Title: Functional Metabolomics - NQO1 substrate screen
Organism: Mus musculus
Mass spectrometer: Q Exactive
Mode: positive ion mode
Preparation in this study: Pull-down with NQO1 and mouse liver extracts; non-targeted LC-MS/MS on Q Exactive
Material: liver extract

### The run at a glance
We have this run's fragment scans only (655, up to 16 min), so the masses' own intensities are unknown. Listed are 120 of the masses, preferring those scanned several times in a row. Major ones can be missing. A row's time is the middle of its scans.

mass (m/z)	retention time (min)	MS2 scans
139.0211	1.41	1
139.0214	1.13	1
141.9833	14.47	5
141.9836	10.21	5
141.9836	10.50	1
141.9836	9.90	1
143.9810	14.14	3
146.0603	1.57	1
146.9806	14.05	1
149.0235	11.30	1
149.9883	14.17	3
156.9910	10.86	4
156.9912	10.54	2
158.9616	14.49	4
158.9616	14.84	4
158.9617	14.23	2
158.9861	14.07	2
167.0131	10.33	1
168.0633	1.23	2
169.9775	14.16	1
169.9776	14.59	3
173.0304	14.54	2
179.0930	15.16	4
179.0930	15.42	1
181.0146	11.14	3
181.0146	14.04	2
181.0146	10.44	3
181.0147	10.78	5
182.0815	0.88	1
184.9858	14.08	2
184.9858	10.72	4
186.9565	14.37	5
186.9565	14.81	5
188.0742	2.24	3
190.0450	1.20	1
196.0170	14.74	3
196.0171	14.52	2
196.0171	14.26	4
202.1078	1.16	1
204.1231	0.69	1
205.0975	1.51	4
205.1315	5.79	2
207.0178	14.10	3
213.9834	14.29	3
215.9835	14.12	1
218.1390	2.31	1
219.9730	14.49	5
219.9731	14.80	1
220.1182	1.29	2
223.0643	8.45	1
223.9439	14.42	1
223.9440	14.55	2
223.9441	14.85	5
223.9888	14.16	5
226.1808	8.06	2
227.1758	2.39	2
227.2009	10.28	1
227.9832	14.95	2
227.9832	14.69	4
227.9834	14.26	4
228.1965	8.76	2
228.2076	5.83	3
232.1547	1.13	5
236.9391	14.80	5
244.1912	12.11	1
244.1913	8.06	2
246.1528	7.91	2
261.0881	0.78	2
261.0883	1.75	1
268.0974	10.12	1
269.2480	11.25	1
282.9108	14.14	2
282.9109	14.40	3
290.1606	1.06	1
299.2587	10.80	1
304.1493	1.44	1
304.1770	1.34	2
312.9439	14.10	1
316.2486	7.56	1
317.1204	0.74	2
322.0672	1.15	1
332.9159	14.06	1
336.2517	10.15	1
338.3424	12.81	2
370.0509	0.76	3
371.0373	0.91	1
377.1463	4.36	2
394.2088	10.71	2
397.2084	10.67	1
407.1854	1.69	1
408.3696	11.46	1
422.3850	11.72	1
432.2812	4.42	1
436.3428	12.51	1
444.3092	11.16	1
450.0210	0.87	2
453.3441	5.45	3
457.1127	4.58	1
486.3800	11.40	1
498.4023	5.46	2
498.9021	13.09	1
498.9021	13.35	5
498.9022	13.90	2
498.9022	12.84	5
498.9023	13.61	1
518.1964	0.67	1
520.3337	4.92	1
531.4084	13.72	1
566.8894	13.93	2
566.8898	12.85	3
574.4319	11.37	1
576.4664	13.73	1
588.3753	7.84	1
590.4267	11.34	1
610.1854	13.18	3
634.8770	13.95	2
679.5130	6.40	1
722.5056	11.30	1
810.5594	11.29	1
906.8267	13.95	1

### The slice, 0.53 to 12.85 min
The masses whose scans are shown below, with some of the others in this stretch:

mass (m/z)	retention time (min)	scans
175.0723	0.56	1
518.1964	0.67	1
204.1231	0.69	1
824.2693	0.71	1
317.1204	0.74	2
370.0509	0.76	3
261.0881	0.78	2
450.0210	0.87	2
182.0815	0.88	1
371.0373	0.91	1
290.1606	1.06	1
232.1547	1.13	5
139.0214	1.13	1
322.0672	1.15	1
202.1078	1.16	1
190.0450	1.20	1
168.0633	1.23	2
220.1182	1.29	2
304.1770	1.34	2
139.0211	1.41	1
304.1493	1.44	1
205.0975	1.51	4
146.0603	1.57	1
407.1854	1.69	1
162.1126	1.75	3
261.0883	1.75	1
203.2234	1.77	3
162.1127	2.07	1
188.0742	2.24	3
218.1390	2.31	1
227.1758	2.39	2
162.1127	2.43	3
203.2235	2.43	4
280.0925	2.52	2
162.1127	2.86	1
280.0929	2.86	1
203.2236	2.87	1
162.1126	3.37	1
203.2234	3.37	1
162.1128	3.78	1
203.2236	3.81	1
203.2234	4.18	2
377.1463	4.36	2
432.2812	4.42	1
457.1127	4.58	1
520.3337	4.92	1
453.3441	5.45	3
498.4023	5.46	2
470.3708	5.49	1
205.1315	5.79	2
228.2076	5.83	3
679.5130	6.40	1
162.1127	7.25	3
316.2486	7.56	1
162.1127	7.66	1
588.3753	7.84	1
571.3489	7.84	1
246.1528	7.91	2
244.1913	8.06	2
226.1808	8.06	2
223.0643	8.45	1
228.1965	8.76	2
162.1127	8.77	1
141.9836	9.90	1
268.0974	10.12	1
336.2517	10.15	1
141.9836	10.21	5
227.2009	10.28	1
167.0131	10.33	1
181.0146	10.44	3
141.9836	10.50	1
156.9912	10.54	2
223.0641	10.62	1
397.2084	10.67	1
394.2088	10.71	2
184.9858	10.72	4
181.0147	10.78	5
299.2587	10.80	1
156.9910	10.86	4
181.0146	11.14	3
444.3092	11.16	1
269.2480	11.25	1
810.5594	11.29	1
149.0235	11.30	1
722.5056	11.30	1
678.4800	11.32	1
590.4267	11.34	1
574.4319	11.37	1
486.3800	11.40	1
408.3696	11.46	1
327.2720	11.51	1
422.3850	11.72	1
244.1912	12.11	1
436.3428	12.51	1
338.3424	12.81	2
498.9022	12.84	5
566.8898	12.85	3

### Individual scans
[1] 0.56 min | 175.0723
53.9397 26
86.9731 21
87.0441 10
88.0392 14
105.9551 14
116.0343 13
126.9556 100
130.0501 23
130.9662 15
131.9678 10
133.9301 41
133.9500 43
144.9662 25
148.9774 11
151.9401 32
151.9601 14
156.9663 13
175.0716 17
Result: Mass differences fit CH3NO to 130.0501. Formula: undetermined. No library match.

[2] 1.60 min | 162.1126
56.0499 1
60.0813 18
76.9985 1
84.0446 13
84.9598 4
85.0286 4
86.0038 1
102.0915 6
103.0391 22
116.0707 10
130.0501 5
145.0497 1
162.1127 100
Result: Composition C7H16NO3+; not identified further. Confidence 1.00.
Peak assignments:
  162.1127 C7H16NO3+ precursor
  116.0707 C5H10NO2+
  103.0391 C4H7O3+
  102.0915 C5H12NO+
  85.0286 C4H5O2+
  84.0446 C4H6NO+
  60.0813 C3H10N+
  56.0499 C3H6N+

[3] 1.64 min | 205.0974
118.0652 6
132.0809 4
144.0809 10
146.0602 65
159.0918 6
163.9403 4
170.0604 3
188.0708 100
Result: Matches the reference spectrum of Tryptophan. Formula C11H12N2O2, ion [M+H]+, structure NC(Cc1c[nH]c2ccccc12)C(=O)O. The spectrum does not separate it from O=C(O)CNCc1c[nH]c2ccccc12.
Peak assignments:
  188.0708 C11H10NO2+
  170.0604 C11H8NO+
  159.0918 C10H11N2+
  146.0602 C9H8NO+
  144.0809 C10H10N+
  132.0809 C9H10N+
  118.0652 C8H8N+

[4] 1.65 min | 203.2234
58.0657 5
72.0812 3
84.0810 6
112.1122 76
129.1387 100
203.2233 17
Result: [M+H]+, C10H26N4, NCCCNCCCCNCCCN, Spermine [level 2] A positional isomer or stereoisomer could give the same spectrum.
Peak assignments:
  203.2233 C10H27N4+ precursor
  129.1387 C7H17N2+
  84.0810 C5H10N+
  72.0812 C4H10N+
  58.0657 C3H8N+

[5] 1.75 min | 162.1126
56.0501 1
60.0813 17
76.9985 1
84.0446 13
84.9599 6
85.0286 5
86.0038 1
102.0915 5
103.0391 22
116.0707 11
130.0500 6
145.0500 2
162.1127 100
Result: Composition C7H16NO3+; not identified further. Confidence 1.00. Likely class: Organonitrogen compounds.
Peak assignments:
  162.1127 C7H16NO3+ precursor
  116.0707 C5H10NO2+
  103.0391 C4H7O3+
  102.0915 C5H12NO+
  85.0286 C4H5O2+
  84.0446 C4H6NO+
  60.0813 C3H10N+
  56.0501 C3H6N+

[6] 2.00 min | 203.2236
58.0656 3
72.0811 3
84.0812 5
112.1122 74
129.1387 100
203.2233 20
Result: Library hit: Spermine; C10H26N4; [M+H]+; NCCCNCCCCNCCCN.
Peak assignments:
  203.2233 C10H27N4+ precursor
  129.1387 C7H17N2+
  84.0812 C5H10N+
  72.0811 C4H10N+
  58.0656 C3H8N+

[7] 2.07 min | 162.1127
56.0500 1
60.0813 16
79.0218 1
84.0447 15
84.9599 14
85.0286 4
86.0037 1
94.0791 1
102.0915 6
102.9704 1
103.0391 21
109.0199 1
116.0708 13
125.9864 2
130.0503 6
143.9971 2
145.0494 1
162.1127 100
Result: Composition C7H16NO3+; not identified further. Confidence 1.00. Likely class: Organonitrogen compounds.
Peak assignments:
  162.1127 C7H16NO3+ precursor
  116.0708 C5H10NO2+
  103.0391 C4H7O3+
  102.0915 C5H12NO+
  85.0286 C4H5O2+
  84.0447 C4H6NO+
  60.0813 C3H10N+

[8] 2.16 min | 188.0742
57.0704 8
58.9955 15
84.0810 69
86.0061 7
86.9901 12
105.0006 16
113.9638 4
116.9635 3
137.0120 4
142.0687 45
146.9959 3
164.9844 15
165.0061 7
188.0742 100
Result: Composition C8H14NO2S+; not identified further. Confidence 0.98.
Peak assignments:
  188.0742 C8H14NO2S+ precursor
  142.0687 C7H12NS+
  105.0006 C3H5O2S+
  86.9901 C3H3OS+
  86.0061 C3H4NS+
  84.0810 C5H10N+
  58.9955 C2H3S+
  57.0704 C4H9+

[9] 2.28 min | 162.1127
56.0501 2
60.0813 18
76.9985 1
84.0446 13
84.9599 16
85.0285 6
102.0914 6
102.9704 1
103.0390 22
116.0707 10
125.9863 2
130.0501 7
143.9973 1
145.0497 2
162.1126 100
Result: Composition C7H16NO3+; not identified further. Confidence 1.00.
Peak assignments:
  162.1126 C7H16NO3+ precursor
  116.0707 C5H10NO2+
  103.0390 C4H7O3+
  102.0914 C5H12NO+
  85.0285 C4H5O2+
  84.0446 C4H6NO+
  60.0813 C3H10N+
  56.0501 C3H6N+

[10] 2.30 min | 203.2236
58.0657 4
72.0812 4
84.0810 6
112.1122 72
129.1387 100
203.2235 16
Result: Spermine, C10H26N4, [M+H]+, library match (level 2). SMILES NCCCNCCCCNCCCN.
Peak assignments:
  203.2235 C10H27N4+ precursor
  129.1387 C7H17N2+
  84.0810 C5H10N+
  72.0812 C4H10N+
  58.0657 C3H8N+

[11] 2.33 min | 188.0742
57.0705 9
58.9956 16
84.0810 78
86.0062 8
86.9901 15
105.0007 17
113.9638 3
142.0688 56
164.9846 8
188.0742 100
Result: Likely formula C8H13NO2S ([M+H]+, ion C8H14NO2S+). Confidence 0.91.
Possible structures for C8H13NO2S [M+H]+ (probability):
  2-butan-2-yl-4,5-dihydro-1,3-thiazole-4-carboxylic acid, CCC(C)C1=NC(C(=O)O)CS1 34%
  CCCCC1=NC(C(=O)O)CS1 (in silico) 11%
  none of these 55%
Peak assignments:
  188.0742 C8H14NO2S+ precursor
  142.0688 C7H12NS+
  105.0007 C3H5O2S+
  86.9901 C3H3OS+
  86.0062 C3H4NS+
  84.0810 C5H10N+
  58.9956 C2H3S+
  57.0705 C4H9+

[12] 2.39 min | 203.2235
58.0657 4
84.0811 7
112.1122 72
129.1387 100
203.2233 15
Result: C10H26N4, seen as [M+H]+. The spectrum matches Spermine, NCCCNCCCCNCCCN (MSI level 2).
Peak assignments:
  203.2233 C10H27N4+ precursor
  129.1387 C7H17N2+
  84.0811 C5H10N+
  58.0657 C3H8N+

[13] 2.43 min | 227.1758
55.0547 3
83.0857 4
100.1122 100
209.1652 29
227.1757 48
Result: Composition C12H23N2O2+; not identified further. Confidence 1.00.
Peak assignments:
  227.1757 C12H23N2O2+ precursor
  209.1652 C12H21N2O+
  100.1122 C6H14N+

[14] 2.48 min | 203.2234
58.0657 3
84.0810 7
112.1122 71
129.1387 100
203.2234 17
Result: Neutral formula C10H26N4 ([M+H]+); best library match Spermine, SMILES NCCCNCCCCNCCCN.
Peak assignments:
  203.2234 C10H27N4+ precursor
  129.1387 C7H17N2+
  84.0810 C5H10N+
  58.0657 C3H8N+

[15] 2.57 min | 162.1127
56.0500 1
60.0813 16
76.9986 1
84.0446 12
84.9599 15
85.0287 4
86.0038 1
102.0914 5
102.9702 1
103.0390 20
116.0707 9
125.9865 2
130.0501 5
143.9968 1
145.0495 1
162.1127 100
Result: Composition C7H16NO3+; not identified further. Confidence 0.99.
Peak assignments:
  162.1127 C7H16NO3+ precursor
  116.0707 C5H10NO2+
  103.0390 C4H7O3+
  102.0914 C5H12NO+
  85.0287 C4H5O2+
  84.0446 C4H6NO+
  60.0813 C3H10N+
  56.0500 C3H6N+

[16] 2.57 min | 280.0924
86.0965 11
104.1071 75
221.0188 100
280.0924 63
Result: Glycero-3-phosphocholine, C[N+](C)(C)CCOP(=O)([O-])OCC(O)CO or a close isomer (C8H20NO6P, [M+Na]+). Confidence 0.99.
Possible structures for C8H20NO6P [M+Na]+ (probability):
  Glycero-3-phosphocholine, C[N+](C)(C)CCOP(=O)([O-])OCC(O)CO 49%
  none of these 51%
Peak assignments:
  280.0924 C8H20NNaO6P+ precursor
  221.0188 C5H11NaO6P+
  104.1071 C5H14NO+
  86.0965 C5H12N+

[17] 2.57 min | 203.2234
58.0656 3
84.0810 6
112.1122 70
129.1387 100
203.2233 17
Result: C10H26N4, seen as [M+H]+. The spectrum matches Spermine, NCCCNCCCCNCCCN (MSI level 2).
Peak assignments:
  203.2233 C10H27N4+ precursor
  129.1387 C7H17N2+
  84.0810 C5H10N+
  58.0656 C3H8N+

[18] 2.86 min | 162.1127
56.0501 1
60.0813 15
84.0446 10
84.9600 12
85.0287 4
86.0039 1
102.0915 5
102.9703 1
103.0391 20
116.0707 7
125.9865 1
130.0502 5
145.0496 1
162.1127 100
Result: Composition C7H16NO3+; not identified further. Confidence 1.00. Likely class: Organonitrogen compounds.
Peak assignments:
  162.1127 C7H16NO3+ precursor
  116.0707 C5H10NO2+
  103.0391 C4H7O3+
  102.0915 C5H12NO+
  85.0287 C4H5O2+
  84.0446 C4H6NO+
  60.0813 C3H10N+
  56.0501 C3H6N+

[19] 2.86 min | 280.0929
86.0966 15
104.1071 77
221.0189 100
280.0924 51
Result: Glycero-3-phosphocholine, C[N+](C)(C)CCOP(=O)([O-])OCC(O)CO or a close isomer (C8H20NO6P, [M+Na]+). Confidence 0.99. Likely class: Glycerophospholipids.
Possible structures for C8H20NO6P [M+Na]+ (probability):
  Glycero-3-phosphocholine, C[N+](C)(C)CCOP(=O)([O-])OCC(O)CO 49%
  none of these 51%
Peak assignments:
  280.0924 C8H20NNaO6P+ precursor
  221.0189 C5H11NaO6P+
  104.1071 C5H14NO+
  86.0966 C5H12N+

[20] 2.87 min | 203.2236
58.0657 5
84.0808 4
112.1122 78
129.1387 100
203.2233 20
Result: [M+H]+ of Spermine (C10H26N4); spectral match. NCCCNCCCCNCCCN.
Peak assignments:
  203.2233 C10H27N4+ precursor
  129.1387 C7H17N2+
  84.0808 C5H10N+
  58.0657 C3H8N+

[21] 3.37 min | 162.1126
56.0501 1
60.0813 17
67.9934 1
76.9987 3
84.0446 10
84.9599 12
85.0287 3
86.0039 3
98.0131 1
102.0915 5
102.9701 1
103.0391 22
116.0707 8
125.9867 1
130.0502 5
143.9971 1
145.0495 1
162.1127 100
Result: Composition C7H16NO3+; not identified further. Confidence 0.99.
Peak assignments:
  162.1127 C7H16NO3+ precursor
  116.0707 C5H10NO2+
  103.0391 C4H7O3+
  102.0915 C5H12NO+
  85.0287 C4H5O2+
  84.0446 C4H6NO+
  60.0813 C3H10N+
  56.0501 C3H6N+

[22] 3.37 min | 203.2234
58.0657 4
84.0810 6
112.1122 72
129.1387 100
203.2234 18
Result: [M+H]+, C10H26N4, NCCCNCCCCNCCCN, Spermine [level 2].
Peak assignments:
  203.2234 C10H27N4+ precursor
  129.1387 C7H17N2+
  84.0810 C5H10N+
  58.0657 C3H8N+

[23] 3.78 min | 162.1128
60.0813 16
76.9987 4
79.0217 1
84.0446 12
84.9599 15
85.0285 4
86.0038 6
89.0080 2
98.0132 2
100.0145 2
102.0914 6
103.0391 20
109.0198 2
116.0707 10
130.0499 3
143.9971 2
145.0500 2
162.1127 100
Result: Composition C7H16NO3+; not identified further. Confidence 1.00.
Peak assignments:
  162.1127 C7H16NO3+ precursor
  116.0707 C5H10NO2+
  103.0391 C4H7O3+
  102.0914 C5H12NO+
  85.0285 C4H5O2+
  84.0446 C4H6NO+
  60.0813 C3H10N+

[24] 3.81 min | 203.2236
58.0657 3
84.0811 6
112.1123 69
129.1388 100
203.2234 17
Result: Level 2: Spermine | C10H26N4 | [M+H]+ | C(CCNCCCN)CNCCCN.
Peak assignments:
  203.2234 C10H27N4+ precursor
  129.1388 C7H17N2+
  84.0811 C5H10N+
  58.0657 C3H8N+

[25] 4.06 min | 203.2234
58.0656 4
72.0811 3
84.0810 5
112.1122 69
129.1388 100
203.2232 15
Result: Level 2: Spermine | C10H26N4 | [M+H]+ | NCCCNCCCCNCCCN.
Peak assignments:
  203.2232 C10H27N4+ precursor
  129.1388 C7H17N2+
  84.0810 C5H10N+
  72.0811 C4H10N+
  58.0656 C3H8N+

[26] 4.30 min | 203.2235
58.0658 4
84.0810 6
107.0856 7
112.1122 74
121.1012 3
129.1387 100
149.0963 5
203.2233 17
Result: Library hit: Spermine; C10H26N4; [M+H]+; NCCCNCCCCNCCCN.
Peak assignments:
  203.2233 C10H27N4+ precursor
  129.1387 C7H17N2+
  84.0810 C5H10N+
  58.0658 C3H8N+

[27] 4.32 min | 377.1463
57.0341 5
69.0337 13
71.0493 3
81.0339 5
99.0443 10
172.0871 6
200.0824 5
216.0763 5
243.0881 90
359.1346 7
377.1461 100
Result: Putatively Riboflavin (C17H20N4O6, [M+H]+): Cc1cc2nc3c(=O)[nH]c(=O)nc-3n(CC(O)C(O)C(O)CO)c2cc1C.
Peak assignments:
  377.1461 C17H21N4O6+ precursor
  359.1346 C17H19N4O5+
  243.0881 C12H11N4O2+
  216.0763 C11H10N3O2+
  200.0824 C11H10N3O+
  172.0871 C10H10N3+
  99.0443 C5H7O2+
  81.0339 C5H5O+
  71.0493 C4H7O+
  69.0337 C4H5O+
  57.0341 C3H5O+

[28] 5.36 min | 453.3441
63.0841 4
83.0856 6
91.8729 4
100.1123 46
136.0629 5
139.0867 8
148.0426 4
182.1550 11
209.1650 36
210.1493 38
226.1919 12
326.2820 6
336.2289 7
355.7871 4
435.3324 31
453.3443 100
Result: Composition C24H45N4O4+; not identified further. Confidence 1.00.
Peak assignments:
  453.3443 C24H45N4O4+ precursor
  435.3324 C24H43N4O3+
  336.2289 C18H30N3O3+
  226.1919 C12H24N3O+
  210.1493 C12H20NO2+
  209.1650 C12H21N2O+
  182.1550 C11H20NO+
  139.0867 C7H11N2O+
  136.0629 C7H8N2O+•
  100.1123 C6H14N+
  83.0856 C6H11+

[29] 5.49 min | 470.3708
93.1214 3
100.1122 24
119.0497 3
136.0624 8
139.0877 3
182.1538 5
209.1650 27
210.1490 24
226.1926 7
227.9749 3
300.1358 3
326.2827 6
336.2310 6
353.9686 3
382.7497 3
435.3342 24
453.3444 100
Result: Tentatively O=C1CCCCC(=O)NCCCCCCNC(=O)CCCCC(=O)NCCCCCCN1 (C24H44N4O4, [M+NH4]+). Confidence 0.67.
Possible structures for C24H44N4O4 [M+NH4]+ (probability):
  O=C1CCCCC(=O)NCCCCCCNC(=O)CCCCC(=O)NCCCCCCN1 67%
  none of these 33%
Peak assignments:
  453.3444 C24H45N4O4+
  435.3342 C24H43N4O3+
  226.1926 C12H24N3O+
  210.1490 C12H20NO2+
  209.1650 C12H21N2O+
  182.1538 C11H20NO+
  136.0624 C5H6N5+
  100.1122 C6H14N+

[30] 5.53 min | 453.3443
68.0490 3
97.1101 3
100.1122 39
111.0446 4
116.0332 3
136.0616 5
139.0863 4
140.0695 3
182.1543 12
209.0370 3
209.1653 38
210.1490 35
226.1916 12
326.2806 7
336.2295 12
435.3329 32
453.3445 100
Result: Appears at about the same time as scan 29, and the two masses fit one molecule, C24H44N4O4, as [M+NH4]+ there and [M+H]+ here. So this ion is probably C24H45N4O4+.
Peak assignments:
  453.3445 C24H45N4O4+ precursor
  435.3329 C24H43N4O3+
  336.2295 C18H30N3O3+
  326.2806 C18H36N3O2+
  226.1916 C12H24N3O+
  210.1490 C12H20NO2+
  209.1653 C12H21N2O+
  182.1543 C11H20NO+
  139.0863 C7H11N2O+
  136.0616 C4H10NO4+
  111.0446 C6H7O2+
  100.1122 C6H14N+
  68.0490 C4H6N+

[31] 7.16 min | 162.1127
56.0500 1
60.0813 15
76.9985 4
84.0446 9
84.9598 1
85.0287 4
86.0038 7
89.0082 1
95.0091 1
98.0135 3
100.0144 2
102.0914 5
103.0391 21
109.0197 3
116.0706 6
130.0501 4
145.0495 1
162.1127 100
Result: Composition C7H16NO3+; not identified further. Confidence 1.00.
Peak assignments:
  162.1127 C7H16NO3+ precursor
  116.0706 C5H10NO2+
  103.0391 C4H7O3+
  102.0914 C5H12NO+
  85.0287 C4H5O2+
  84.0446 C4H6NO+
  60.0813 C3H10N+
  56.0500 C3H6N+

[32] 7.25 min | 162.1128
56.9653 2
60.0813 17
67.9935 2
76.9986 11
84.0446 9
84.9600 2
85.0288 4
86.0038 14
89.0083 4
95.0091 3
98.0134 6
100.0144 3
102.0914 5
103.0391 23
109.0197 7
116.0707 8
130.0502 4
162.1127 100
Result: Composition C7H16NO3+; not identified further. Confidence 0.99.
Peak assignments:
  162.1127 C7H16NO3+ precursor
  116.0707 C5H10NO2+
  103.0391 C4H7O3+
  102.0914 C5H12NO+
  85.0288 C4H5O2+
  84.0446 C4H6NO+
  60.0813 C3H10N+

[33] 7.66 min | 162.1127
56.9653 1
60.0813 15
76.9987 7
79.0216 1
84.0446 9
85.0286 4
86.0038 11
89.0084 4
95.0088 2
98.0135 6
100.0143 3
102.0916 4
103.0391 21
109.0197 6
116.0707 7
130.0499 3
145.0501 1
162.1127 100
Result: Composition C7H16NO3+; not identified further. Confidence 0.98.
Peak assignments:
  162.1127 C7H16NO3+ precursor
  116.0707 C5H10NO2+
  103.0391 C4H7O3+
  102.0916 C5H12NO+
  85.0286 C4H5O2+
  84.0446 C4H6NO+
  60.0813 C3H10N+

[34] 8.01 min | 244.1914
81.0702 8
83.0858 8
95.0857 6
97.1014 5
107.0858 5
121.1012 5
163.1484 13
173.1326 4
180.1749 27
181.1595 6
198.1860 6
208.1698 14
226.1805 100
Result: Likely formula C13H25NO3 ([M+H]+, ion C13H26NO3+). Confidence 0.99. Likely class: Fatty Acyls.
Possible structures for C13H25NO3 [M+H]+ (probability):
  13-amino-13-oxotridecanoic acid, NC(=O)CCCCCCCCCCCC(=O)O (in silico) 21%
  none of these 79%
Peak assignments:
  226.1805 C13H24NO2+
  208.1698 C13H22NO+
  198.1860 C12H24NO+
  181.1595 C12H21O+
  180.1749 C12H22N+
  173.1326 C13H17+
  163.1484 C12H19+
  121.1012 C9H13+
  107.0858 C8H11+
  97.1014 C7H13+
  95.0857 C7H11+
  83.0858 C6H11+
  81.0702 C6H9+

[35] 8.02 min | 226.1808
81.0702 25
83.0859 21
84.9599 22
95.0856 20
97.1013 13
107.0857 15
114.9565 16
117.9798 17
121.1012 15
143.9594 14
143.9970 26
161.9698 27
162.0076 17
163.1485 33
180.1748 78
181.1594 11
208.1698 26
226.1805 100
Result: Comes out with scan 34, and together they fit one molecule, C13H25NO3, as [M+H]+ there and [M+H-H2O]+ here. The ion is then C13H24NO2+.
Possible structures (probability):
  13-amino-13-oxotridecanoic acid, NC(=O)CCCCCCCCCCCC(=O)O as [M+H-H2O]+ (in silico) 7%
  12-cyanododecanoic acid, N#CCCCCCCCCCCCC(=O)O as [M+H]+ 4%
  none of these 89%
Peak assignments:
  226.1805 C13H24NO2+ precursor
  208.1698 C13H22NO+
  181.1594 C12H21O+
  180.1748 C12H22N+
  163.1485 C12H19+
  121.1012 C9H13+
  107.0857 C8H11+
  97.1013 C7H13+
  95.0856 C7H11+
  83.0859 C6H11+
  81.0702 C6H9+

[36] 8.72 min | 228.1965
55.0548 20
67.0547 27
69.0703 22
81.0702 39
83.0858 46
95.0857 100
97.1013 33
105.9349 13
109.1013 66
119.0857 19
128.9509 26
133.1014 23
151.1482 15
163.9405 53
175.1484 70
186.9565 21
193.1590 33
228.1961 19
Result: Composition C13H26NO2+; not identified further. Confidence 1.00.
Peak assignments:
  228.1961 C13H26NO2+ precursor
  193.1590 C13H21O+
  175.1484 C13H19+
  151.1482 C11H19+
  133.1014 C10H13+
  119.0857 C9H11+
  109.1013 C8H13+
  97.1013 C7H13+
  95.0857 C7H11+
  83.0858 C6H11+
  81.0702 C6H9+
  69.0703 C5H9+
  67.0547 C5H7+
  55.0548 C4H7+

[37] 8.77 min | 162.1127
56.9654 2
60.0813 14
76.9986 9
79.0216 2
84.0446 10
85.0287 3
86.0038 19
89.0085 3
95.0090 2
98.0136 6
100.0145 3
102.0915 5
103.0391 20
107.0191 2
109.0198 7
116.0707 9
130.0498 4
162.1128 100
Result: Composition C7H16NO3+; not identified further. Confidence 0.98.
Peak assignments:
  162.1128 C7H16NO3+ precursor
  116.0707 C5H10NO2+
  103.0391 C4H7O3+
  102.0915 C5H12NO+
  85.0287 C4H5O2+
  84.0446 C4H6NO+
  60.0813 C3H10N+

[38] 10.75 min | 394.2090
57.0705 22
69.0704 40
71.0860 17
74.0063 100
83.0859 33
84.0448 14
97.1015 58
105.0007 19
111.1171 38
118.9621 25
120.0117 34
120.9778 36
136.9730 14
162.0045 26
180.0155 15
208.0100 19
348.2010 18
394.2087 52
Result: Likely formula C18H35NO4S2 ([M+H]+, ion C18H36NO4S2+). Confidence 0.97.
Possible structures for C18H35NO4S2 [M+H]+ (probability):
  CCCCCCCCCCCCOC(=O)CCSSCC(N)C(=O)O (in silico) 20%
  none of these 80%
Peak assignments:
  394.2087 C18H36NO4S2+ precursor
  208.0100 C6H10NO3S2+
  180.0155 C5H10NO2S2+
  162.0045 C5H8NOS2+
  136.9730 C3H5O2S2+
  120.9778 C3H5OS2+
  120.0117 C3H6NO2S+
  118.9621 C3H3OS2+
  111.1171 C8H15+
  105.0007 C3H5O2S+
  97.1015 C7H13+
  84.0448 C4H6NO+
  83.0859 C6H11+
  74.0063 C2H4NS+
  71.0860 C5H11+
  69.0704 C5H9+
  57.0705 C4H9+

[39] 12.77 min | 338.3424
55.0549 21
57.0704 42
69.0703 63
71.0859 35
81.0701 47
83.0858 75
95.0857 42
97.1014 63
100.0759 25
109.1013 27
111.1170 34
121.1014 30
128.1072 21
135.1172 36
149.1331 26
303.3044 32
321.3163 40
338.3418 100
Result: Lipid FA 22:1 amide (C22H43NO, [M+H]+), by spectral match.
Peak assignments:
  338.3418 C22H44NO+ precursor
  321.3163 C22H41O+
  303.3044 C22H39+
  149.1331 C11H17+
  135.1172 C10H15+
  128.1072 C7H14NO+
  121.1014 C9H13+
  111.1170 C8H15+
  109.1013 C8H13+
  100.0759 C5H10NO+
  97.1014 C7H13+
  95.0857 C7H11+
  83.0858 C6H11+
  81.0701 C6H9+
  71.0859 C5H11+
  69.0703 C5H9+
  57.0704 C4H9+
  55.0549 C4H7+

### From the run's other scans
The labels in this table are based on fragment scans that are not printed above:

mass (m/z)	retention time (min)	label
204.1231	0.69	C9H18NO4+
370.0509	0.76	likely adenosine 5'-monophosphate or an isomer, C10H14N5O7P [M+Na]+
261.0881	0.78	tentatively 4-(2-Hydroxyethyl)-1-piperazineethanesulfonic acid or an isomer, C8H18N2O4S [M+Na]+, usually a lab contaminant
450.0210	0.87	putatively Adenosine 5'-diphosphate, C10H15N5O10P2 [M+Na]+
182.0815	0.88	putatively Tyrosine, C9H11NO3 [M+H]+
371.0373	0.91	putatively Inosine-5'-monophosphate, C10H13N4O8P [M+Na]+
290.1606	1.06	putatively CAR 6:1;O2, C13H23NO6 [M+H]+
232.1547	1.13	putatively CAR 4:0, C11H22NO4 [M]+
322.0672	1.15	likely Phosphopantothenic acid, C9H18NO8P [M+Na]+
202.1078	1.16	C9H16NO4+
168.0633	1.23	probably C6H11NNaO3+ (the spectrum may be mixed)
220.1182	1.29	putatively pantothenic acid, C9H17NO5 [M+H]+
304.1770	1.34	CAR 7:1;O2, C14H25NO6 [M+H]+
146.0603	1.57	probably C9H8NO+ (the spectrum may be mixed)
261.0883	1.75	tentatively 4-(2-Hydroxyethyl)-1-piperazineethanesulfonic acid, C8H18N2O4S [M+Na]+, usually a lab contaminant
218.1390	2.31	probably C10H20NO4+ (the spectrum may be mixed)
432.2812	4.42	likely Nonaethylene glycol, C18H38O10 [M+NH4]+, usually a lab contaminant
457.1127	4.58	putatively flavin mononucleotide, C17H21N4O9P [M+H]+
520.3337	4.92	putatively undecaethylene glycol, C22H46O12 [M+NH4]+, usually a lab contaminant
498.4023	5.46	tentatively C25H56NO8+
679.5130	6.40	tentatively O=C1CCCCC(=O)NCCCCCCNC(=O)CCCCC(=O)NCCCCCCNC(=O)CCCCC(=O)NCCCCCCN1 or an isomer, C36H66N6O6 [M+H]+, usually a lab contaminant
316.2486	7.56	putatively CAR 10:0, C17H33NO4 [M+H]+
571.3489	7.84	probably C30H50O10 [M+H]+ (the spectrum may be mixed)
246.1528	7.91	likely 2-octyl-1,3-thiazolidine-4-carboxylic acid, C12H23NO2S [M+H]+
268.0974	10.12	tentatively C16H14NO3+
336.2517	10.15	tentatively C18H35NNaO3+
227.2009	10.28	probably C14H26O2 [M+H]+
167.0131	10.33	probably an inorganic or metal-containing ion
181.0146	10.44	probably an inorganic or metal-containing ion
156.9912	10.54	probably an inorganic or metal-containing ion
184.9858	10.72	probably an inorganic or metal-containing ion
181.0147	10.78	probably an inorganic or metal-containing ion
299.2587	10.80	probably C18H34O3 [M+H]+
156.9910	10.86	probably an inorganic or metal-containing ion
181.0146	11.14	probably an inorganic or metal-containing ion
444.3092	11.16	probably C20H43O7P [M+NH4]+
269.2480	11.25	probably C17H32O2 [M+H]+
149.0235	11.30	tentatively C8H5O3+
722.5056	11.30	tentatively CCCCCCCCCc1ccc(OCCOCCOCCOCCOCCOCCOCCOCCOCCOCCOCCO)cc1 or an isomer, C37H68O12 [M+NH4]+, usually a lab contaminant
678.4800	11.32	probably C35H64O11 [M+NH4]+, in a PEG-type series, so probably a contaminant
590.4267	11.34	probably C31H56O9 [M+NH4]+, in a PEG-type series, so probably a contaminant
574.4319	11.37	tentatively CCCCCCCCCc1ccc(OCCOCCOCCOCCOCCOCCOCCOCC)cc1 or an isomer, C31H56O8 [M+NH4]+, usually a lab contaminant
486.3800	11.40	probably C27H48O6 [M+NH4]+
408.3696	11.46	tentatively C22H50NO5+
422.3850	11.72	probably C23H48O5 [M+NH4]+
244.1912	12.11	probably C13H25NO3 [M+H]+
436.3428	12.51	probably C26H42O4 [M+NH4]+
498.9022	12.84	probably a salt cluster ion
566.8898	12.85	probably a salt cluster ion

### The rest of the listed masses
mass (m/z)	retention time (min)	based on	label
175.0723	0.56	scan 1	unknown
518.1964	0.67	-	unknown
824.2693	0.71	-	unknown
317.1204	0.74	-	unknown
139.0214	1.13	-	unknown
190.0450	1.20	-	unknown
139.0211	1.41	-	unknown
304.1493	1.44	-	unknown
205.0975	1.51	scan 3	putatively Tryptophan or an isomer, C11H12N2O2 [M+H]+
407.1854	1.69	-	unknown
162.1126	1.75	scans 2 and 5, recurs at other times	C7H16NO3+ (perhaps background, or a peak's tail)
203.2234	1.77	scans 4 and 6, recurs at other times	putatively Spermine, C10H26N4 [M+H]+ (perhaps background, or a peak's tail)
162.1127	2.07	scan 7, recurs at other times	C7H16NO3+ (perhaps background, or a peak's tail)
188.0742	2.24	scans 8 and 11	probably C8H13NO2S [M+H]+
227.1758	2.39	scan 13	C12H23N2O2+
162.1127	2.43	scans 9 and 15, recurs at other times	C7H16NO3+ (perhaps background, or a peak's tail)
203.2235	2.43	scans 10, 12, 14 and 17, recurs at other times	putatively Spermine, C10H26N4 [M+H]+ (perhaps background, or a peak's tail)
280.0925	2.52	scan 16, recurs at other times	Glycero-3-phosphocholine or an isomer, C8H20NO6P [M+Na]+ (perhaps background, or a peak's tail)
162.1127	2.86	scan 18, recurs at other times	C7H16NO3+ (perhaps background, or a peak's tail)
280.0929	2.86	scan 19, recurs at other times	Glycero-3-phosphocholine or an isomer, C8H20NO6P [M+Na]+ (perhaps background, or a peak's tail)
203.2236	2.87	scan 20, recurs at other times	putatively Spermine, C10H26N4 [M+H]+ (perhaps background, or a peak's tail)
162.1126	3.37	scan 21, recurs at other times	C7H16NO3+ (perhaps background, or a peak's tail)
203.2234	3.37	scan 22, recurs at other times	putatively Spermine, C10H26N4 [M+H]+ (perhaps background, or a peak's tail)
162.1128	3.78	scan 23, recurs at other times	C7H16NO3+ (perhaps background, or a peak's tail)
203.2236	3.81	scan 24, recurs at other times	putatively Spermine, C10H26N4 [M+H]+ (perhaps background, or a peak's tail)
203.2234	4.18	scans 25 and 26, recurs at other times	putatively Spermine, C10H26N4 [M+H]+ (perhaps background, or a peak's tail)
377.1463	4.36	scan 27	putatively Riboflavin, C17H20N4O6 [M+H]+
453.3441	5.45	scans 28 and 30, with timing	probably [M+H]+ of the molecule that gives 470.3708 (tentatively O=C1CCCCC(=O)NCCCCCCNC(=O)CCCCC(=O)NCCCCCCN1), usually a lab contaminant
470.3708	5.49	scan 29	tentatively O=C1CCCCC(=O)NCCCCCCNC(=O)CCCCC(=O)NCCCCCCN1, C24H44N4O4 [M+NH4]+, usually a lab contaminant
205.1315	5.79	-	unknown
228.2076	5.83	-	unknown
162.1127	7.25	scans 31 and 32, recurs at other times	C7H16NO3+ (perhaps background, or a peak's tail)
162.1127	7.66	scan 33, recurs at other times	C7H16NO3+ (perhaps background, or a peak's tail)
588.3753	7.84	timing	probably [M+NH4]+ of the molecule that gives 571.3489 (C30H50O10)
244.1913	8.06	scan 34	probably C13H25NO3 [M+H]+
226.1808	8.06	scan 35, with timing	probably [M+H-H2O]+ of the molecule that gives 244.1913 (C13H25NO3)
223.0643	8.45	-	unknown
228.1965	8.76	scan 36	C13H26NO2+
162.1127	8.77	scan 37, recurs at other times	C7H16NO3+ (perhaps background, or a peak's tail)
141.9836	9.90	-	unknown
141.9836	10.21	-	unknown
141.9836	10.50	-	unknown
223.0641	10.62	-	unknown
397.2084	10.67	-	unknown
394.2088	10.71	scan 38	probably C18H35NO4S2 [M+H]+
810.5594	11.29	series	likely a PEG-type polymer or detergent, one of a series with steps of C2H4O
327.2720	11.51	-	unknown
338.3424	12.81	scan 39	putatively FA 22:1 amide, C22H43NO [M+H]+, usually a lab contaminant

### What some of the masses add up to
- At 5.49 min, 2 masses probably come from one molecule, tentatively O=C1CCCCC(=O)NCCCCCCNC(=O)CCCCC(=O)NCCCCCCN1 (C24H44N4O4), usually a lab contaminant: 470.3708 [M+NH4]+ and 453.3441 [M+H]+.
- At 7.84 min, 2 masses probably come from one molecule, C30H50O10: 571.3489 [M+H]+ and 588.3753 [M+NH4]+.
- At 8.06 min, 2 masses probably come from one molecule, C13H25NO3: 244.1913 [M+H]+ and 226.1808 [M+H-H2O]+.